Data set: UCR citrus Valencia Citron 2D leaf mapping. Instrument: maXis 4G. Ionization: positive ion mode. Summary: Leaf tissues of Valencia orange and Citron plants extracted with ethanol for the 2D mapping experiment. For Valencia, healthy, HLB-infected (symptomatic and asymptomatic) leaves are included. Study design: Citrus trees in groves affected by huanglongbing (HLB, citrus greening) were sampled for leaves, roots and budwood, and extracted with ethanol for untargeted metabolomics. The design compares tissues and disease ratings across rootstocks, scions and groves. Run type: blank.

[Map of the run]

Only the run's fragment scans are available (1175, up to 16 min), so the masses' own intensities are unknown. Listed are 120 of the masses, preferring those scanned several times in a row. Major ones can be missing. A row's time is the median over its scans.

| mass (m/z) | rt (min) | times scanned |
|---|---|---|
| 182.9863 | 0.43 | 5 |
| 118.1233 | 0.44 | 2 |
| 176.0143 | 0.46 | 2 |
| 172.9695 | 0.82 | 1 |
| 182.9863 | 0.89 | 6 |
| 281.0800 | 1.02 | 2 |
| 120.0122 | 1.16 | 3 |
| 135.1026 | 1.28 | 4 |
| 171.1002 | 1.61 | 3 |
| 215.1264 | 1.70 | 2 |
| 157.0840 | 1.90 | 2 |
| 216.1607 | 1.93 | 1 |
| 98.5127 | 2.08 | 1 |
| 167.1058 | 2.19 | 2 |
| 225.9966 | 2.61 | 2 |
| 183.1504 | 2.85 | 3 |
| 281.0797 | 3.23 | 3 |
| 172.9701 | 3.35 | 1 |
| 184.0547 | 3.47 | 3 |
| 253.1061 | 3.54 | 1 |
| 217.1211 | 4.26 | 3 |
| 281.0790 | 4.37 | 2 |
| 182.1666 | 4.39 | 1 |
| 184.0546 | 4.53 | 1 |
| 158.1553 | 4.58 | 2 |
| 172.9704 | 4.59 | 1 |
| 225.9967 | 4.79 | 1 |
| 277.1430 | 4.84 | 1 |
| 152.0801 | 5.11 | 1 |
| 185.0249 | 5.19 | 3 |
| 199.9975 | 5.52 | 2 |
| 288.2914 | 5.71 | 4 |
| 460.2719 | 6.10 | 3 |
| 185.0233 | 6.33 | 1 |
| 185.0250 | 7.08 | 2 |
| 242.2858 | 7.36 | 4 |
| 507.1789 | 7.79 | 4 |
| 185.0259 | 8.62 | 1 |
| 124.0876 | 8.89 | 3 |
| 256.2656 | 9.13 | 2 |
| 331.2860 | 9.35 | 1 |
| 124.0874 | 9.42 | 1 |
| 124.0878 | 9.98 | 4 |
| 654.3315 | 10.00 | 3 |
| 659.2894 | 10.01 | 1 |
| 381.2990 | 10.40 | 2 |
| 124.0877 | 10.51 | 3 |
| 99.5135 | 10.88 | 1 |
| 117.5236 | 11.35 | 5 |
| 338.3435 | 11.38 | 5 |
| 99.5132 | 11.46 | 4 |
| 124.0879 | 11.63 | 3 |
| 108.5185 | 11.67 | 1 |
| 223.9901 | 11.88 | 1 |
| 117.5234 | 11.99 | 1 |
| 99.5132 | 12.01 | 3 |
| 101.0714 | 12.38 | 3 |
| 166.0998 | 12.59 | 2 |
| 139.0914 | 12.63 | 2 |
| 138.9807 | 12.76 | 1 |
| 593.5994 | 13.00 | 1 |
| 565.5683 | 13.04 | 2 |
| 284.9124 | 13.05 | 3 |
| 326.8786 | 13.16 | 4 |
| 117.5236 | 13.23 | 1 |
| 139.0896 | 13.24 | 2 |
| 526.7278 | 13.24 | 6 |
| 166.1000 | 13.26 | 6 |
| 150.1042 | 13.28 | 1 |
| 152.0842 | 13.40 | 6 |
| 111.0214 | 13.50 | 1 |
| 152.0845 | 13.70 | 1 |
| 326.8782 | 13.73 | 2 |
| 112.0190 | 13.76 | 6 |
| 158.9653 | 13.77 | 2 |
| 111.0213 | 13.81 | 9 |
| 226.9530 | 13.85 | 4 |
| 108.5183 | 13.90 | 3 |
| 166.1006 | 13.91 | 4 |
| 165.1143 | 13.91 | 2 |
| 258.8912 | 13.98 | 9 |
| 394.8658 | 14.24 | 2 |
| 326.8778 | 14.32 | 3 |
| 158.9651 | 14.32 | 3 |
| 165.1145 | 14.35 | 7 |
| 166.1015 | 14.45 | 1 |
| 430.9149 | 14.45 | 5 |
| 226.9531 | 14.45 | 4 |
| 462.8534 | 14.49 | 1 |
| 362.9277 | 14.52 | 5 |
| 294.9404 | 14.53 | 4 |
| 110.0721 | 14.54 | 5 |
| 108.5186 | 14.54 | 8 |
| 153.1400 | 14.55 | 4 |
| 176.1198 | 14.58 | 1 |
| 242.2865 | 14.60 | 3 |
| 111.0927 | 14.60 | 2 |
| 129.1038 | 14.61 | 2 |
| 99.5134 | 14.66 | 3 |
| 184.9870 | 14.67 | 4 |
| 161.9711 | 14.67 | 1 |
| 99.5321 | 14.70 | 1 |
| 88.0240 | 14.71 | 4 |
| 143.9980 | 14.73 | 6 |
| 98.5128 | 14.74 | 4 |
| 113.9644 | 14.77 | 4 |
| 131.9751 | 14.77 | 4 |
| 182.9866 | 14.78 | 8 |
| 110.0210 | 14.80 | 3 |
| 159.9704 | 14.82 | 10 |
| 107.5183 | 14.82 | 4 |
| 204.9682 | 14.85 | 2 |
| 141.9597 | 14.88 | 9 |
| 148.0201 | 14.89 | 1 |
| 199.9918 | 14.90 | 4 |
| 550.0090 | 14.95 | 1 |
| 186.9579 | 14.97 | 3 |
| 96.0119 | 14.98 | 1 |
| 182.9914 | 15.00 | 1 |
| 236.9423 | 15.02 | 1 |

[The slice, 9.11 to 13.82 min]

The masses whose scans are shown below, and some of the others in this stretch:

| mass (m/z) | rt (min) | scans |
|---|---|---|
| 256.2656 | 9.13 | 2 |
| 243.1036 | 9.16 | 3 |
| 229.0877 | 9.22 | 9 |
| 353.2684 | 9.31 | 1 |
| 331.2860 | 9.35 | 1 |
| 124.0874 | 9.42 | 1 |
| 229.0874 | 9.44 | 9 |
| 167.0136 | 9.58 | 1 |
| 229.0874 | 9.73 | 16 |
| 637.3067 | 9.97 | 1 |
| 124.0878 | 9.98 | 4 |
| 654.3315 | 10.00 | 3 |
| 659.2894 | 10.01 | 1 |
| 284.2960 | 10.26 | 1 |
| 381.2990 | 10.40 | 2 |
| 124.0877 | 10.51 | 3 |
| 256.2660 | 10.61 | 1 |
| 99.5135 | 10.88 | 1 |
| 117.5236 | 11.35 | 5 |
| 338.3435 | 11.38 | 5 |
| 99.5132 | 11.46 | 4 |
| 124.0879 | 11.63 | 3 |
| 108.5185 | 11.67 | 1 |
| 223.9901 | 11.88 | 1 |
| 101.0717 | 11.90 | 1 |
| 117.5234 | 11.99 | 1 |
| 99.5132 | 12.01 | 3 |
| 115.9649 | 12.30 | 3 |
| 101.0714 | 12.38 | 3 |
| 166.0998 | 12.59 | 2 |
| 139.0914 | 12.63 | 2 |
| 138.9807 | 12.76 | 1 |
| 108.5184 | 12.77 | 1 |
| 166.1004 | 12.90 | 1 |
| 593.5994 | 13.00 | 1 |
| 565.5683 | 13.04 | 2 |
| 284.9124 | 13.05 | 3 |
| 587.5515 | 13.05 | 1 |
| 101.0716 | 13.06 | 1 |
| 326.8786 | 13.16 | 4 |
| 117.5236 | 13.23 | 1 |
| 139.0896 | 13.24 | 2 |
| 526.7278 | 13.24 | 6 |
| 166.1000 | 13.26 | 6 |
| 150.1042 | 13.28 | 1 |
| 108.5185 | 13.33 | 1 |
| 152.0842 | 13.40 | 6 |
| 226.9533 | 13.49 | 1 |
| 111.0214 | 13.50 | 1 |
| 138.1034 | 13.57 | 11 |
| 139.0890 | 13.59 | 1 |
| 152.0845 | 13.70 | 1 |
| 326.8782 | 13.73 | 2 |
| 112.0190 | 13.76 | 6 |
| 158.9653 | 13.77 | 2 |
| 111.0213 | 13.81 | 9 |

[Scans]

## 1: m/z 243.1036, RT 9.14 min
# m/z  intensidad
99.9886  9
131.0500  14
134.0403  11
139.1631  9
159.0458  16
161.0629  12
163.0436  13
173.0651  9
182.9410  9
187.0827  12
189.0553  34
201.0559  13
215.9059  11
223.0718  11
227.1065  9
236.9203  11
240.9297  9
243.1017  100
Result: Composition C15H15O3+; not identified further. This scan alone may not settle the call.

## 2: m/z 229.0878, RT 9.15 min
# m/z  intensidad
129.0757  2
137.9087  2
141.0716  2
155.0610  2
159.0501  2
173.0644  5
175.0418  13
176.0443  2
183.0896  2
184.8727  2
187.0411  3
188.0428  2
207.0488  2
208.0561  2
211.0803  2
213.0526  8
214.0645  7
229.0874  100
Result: Ion formula probably C14H13O3+. This scan alone may not settle the call.

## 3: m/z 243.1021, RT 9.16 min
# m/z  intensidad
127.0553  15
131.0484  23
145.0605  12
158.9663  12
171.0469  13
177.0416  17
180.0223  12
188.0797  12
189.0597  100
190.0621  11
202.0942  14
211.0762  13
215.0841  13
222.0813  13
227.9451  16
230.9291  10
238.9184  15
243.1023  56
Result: Ion formula probably C15H15O3+. Some main peaks are unassigned, so the spectrum may be mixed.

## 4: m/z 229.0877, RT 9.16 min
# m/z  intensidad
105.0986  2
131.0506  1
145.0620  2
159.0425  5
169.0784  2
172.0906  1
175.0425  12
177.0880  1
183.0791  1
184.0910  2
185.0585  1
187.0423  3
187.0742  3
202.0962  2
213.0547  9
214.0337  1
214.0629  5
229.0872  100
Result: Composition C14H13O3+; not identified further. This scan alone may not settle the call.

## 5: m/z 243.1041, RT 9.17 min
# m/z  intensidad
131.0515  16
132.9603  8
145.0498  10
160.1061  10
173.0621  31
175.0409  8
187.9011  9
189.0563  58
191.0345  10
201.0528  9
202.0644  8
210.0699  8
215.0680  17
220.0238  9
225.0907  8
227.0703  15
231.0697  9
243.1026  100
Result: Losses from the precursor: C5H8 to 175.0409.

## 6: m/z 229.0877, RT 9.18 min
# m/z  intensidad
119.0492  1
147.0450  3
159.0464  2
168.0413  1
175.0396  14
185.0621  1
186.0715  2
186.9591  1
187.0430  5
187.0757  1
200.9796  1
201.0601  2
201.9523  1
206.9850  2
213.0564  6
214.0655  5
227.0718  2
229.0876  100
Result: Ion C14H13O3+, likely [M+H]+ of C14H12O3; structure open.

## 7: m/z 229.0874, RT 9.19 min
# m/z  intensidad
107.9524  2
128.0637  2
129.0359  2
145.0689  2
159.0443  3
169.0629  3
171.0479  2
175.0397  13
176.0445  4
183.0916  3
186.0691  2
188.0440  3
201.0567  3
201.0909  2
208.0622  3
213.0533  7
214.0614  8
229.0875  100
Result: Ion formula probably C14H13O3+.

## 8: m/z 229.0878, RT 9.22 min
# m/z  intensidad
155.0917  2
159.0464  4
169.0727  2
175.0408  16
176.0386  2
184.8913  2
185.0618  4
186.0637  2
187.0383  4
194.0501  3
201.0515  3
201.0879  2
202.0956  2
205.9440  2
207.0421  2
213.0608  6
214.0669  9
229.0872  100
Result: Composition C14H13O3+; not identified further. This scan alone may not settle the call.

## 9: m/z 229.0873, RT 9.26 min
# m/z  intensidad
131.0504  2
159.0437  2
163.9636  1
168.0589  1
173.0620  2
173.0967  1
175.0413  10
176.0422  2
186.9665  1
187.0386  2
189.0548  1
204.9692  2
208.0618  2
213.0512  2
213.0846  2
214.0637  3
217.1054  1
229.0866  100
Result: Ion formula probably C14H13O3+.

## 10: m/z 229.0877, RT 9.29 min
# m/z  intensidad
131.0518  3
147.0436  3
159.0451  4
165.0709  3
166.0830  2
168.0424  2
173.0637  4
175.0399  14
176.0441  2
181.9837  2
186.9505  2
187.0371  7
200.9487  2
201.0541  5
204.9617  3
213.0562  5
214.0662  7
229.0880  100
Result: Ion formula probably C14H13O3+. Estimated probability 0.85.
Peak formulas, by exact mass:
  229.0880 = C14H13O3+ (precursor)
  213.0562 = C13H9O3+ (CH4 lost)
  201.0541 = C12H9O3+ (C2H4 lost)
  187.0371 = C11H7O3+ (C3H6 lost)
  175.0399 = C10H7O3+ (C4H6 lost)
  165.0709 = C13H9+ (CH2O2 + H2O lost)
  159.0451 = C10H7O2+ (C4H6O lost)
  147.0436 = C9H7O2+ (C5H6O lost)
Ranked candidates:
  Marmesin, CC(C)(O)C1Cc2cc3ccc(=O)oc3cc2O1 as [M+H-H2O]+: 0.09
  2-prop-1-en-2-yl-2,3-dihydrofuro[2,3-g]chromen-6-one, C=C(C)C1Cc2cc3oc(=O)ccc3cc2O1 as [M+H]+: 0.07
  something else: 0.84

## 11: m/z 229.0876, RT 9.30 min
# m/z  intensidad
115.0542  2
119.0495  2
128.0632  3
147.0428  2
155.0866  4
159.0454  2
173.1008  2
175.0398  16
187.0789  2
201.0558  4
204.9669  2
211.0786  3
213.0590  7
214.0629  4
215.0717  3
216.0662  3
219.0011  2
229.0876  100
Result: Ion formula probably C14H13O3+. Estimated probability 0.85.
Peak formulas, by exact mass:
  229.0876 = C14H13O3+ (precursor)
  215.0717 = C13H11O3+ (CH2 lost)
  201.0558 = C12H9O3+ (C2H4 lost)
  175.0398 = C10H7O3+ (C4H6 lost)
  155.0866 = C12H11+ (C2H2O3 lost)
  147.0428 = C9H7O2+ (C5H6O lost)
  119.0495 = C8H7O+
  115.0542 = C9H7+
Ranked candidates:
  Marmesin, CC(C)(O)C1Cc2cc3ccc(=O)oc3cc2O1 as [M+H-H2O]+: 0.24
  2-prop-1-en-2-yl-2,3-dihydrofuro[2,3-g]chromen-6-one, C=C(C)C1Cc2cc3oc(=O)ccc3cc2O1 as [M+H]+: 0.07
  angenomalin, C=C(C)C1Cc2c(ccc3ccc(=O)oc23)O1 as [M+H]+: 0.04
  something else: 0.65

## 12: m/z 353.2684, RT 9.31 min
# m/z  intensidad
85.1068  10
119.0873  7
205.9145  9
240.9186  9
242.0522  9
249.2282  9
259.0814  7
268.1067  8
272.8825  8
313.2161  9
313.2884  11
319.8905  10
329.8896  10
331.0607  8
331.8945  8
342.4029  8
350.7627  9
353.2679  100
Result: Ion formula probably C19H38NaO4+. Another ion of the same compound would help confirm this.

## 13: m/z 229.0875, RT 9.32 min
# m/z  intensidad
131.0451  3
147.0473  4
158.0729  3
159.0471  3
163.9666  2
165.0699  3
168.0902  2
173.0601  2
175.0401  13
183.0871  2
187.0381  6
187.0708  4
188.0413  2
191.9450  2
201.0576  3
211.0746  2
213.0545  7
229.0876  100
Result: Ion formula probably C14H13O3+. Estimated probability 0.85.
Peak formulas, by exact mass:
  229.0876 = C14H13O3+ (precursor)
  213.0545 = C13H9O3+ (CH4 lost)
  211.0746 = C14H11O2+ (H2O lost)
  187.0381 = C11H7O3+ (C3H6 lost)
  175.0401 = C10H7O3+ (C4H6 lost)
  173.0601 = C11H9O2+ (C3H4O lost)
  165.0699 = C13H9+ (CH2O2 + H2O lost)
Ranked candidates:
  Marmesin, CC(C)(O)C1Cc2cc3ccc(=O)oc3cc2O1 as [M+H-H2O]+: 0.18
  angenomalin, C=C(C)C1Cc2c(ccc3ccc(=O)oc23)O1 as [M+H]+: 0.11
  2-prop-1-en-2-yl-2,3-dihydrofuro[2,3-g]chromen-6-one, C=C(C)C1Cc2cc3oc(=O)ccc3cc2O1 as [M+H]+: 0.06
  something else: 0.65

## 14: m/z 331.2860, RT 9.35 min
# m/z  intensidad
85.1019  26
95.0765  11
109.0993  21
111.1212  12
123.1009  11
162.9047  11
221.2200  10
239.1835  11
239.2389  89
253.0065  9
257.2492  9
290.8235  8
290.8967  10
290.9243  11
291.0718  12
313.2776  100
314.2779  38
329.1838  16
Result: Ion C19H39O4+, likely [M+H]+ of C19H38O4; structure open.

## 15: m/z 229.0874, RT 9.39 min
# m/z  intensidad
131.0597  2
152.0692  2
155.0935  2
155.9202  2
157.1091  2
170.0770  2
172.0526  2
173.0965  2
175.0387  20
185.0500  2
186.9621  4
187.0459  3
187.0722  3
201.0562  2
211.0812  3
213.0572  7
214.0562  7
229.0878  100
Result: Ion formula probably C14H13O3+.

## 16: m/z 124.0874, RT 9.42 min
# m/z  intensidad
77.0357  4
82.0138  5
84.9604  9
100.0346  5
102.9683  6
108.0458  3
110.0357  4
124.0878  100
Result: Ion formula probably C6H10N3+. This scan alone may not settle the call.

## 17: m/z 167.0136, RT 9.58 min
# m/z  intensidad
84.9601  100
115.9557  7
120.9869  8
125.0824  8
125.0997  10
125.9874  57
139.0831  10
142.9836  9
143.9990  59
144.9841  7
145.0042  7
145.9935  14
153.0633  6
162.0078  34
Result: Likely calcium adduct ion: CaC5H7N2O2+. This scan alone may not settle the call. Estimated probability 0.84.

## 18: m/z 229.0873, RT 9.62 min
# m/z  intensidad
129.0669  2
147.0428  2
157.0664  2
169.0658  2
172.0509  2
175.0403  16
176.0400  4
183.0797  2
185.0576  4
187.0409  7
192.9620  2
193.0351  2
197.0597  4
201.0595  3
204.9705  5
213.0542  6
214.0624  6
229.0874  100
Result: Composition C14H13O3+; not identified further. This scan alone may not settle the call. Estimated probability 0.97.
Peak formulas, by exact mass:
  229.0874 = C14H13O3+ (precursor)
  213.0542 = C13H9O3+ (CH4 lost)
  197.0597 = C13H9O2+ (CH4O lost)
  183.0797 = C13H11O+ (CH2O2 lost)
  175.0403 = C10H7O3+ (C4H6 lost)
  169.0658 = C12H9O+ (C2H4O2 lost)
  147.0428 = C9H7O2+ (C5H6O lost)
Ranked candidates:
  Marmesin, CC(C)(O)C1Cc2cc3ccc(=O)oc3cc2O1 as [M+H-H2O]+: 0.09
  2-prop-1-en-2-yl-2,3-dihydrofuro[2,3-g]chromen-6-one, C=C(C)C1Cc2cc3oc(=O)ccc3cc2O1 as [M+H]+: 0.08
  something else: 0.83

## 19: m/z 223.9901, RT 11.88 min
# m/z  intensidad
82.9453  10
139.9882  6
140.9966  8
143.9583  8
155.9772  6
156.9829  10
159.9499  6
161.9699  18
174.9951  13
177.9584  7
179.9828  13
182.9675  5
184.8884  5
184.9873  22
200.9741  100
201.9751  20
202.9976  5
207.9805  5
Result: Reads as inorganic or metal-containing ion. Estimated probability 0.80.

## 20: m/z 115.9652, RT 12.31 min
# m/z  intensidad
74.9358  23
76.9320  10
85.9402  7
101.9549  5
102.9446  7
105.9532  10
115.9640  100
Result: Reads as inorganic or metal-containing ion. This scan alone may not settle the call. Estimated probability 0.60.

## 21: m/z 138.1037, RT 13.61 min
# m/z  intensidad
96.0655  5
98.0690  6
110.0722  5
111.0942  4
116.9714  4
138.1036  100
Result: Composition C7H12N3+; not identified further. This scan alone may not settle the call.

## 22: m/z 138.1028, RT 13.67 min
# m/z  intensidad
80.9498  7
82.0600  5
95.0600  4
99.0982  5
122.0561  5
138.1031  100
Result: Ion formula probably C7H12N3+. This scan alone may not settle the call.

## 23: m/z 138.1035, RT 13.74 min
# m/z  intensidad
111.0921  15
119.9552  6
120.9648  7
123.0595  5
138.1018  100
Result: Ion formula probably C7H12N3+. This scan alone may not settle the call.

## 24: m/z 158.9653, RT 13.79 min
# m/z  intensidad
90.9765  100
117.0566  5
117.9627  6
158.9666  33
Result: Reads as salt cluster ion. This scan alone may not settle the call. Estimated probability 0.95.

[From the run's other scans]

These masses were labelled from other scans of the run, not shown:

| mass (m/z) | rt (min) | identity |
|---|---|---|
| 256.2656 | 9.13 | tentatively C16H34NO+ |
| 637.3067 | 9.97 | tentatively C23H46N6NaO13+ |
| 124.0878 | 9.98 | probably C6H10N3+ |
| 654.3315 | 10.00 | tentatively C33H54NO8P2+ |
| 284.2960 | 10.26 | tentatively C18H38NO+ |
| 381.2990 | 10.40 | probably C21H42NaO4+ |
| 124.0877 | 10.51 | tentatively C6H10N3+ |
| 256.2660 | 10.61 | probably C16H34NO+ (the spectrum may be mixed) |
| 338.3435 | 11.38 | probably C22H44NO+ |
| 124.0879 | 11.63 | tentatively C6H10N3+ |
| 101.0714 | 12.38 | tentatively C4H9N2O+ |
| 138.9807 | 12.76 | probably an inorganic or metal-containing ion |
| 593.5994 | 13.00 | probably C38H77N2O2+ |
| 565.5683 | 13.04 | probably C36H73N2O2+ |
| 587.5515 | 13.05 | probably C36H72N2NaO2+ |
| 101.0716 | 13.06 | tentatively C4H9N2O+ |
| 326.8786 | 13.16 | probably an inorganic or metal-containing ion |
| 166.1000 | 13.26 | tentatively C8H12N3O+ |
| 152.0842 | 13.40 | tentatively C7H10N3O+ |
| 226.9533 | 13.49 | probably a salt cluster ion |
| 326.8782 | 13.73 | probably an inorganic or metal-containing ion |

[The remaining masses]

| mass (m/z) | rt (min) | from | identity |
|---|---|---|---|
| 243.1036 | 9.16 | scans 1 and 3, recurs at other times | probably C15H15O3+ (perhaps background, or a peak's tail) |
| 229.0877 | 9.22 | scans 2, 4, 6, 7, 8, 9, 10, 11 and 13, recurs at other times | probably C14H12O3 [M+H]+ (perhaps background, or a peak's tail) |
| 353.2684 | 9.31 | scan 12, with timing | probably [M+Na]+ of the molecule that gives 331.2860 (C19H38O4) |
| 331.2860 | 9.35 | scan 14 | probably C19H38O4 [M+H]+ |
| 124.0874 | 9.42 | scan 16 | tentatively C6H10N3+ |
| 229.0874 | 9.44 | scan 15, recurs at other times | tentatively C14H13O3+ (perhaps background, or a peak's tail) |
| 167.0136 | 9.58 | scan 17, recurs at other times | probably a calcium adduct ion (perhaps background, or a peak's tail) |
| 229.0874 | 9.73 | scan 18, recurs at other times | probably C14H13O3+ (perhaps background, or a peak's tail) |
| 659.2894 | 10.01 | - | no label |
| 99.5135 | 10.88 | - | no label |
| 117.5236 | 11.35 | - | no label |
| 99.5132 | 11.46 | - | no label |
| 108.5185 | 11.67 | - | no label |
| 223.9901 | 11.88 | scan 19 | probably an inorganic or metal-containing ion |
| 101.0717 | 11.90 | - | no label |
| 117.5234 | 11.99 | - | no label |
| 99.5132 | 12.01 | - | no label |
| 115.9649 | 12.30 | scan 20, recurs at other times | probably an inorganic or metal-containing ion (perhaps background, or a peak's tail) |
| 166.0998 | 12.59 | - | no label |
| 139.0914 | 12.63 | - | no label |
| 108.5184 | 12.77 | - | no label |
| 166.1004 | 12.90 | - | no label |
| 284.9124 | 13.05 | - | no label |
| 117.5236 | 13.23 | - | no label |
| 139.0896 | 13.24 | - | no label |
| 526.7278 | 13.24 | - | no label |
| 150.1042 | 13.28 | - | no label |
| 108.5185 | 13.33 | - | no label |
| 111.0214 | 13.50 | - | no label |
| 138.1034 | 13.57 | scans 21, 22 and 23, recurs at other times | probably C7H12N3+ (perhaps background, or a peak's tail) |
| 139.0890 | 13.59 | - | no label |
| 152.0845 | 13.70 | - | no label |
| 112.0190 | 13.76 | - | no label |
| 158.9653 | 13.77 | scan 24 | probably a salt cluster ion |
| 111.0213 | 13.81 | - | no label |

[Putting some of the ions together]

- At 9.35 min, 2 masses probably come from one molecule, C19H38O4: 331.2860 [M+H]+ and 353.2684 [M+Na]+.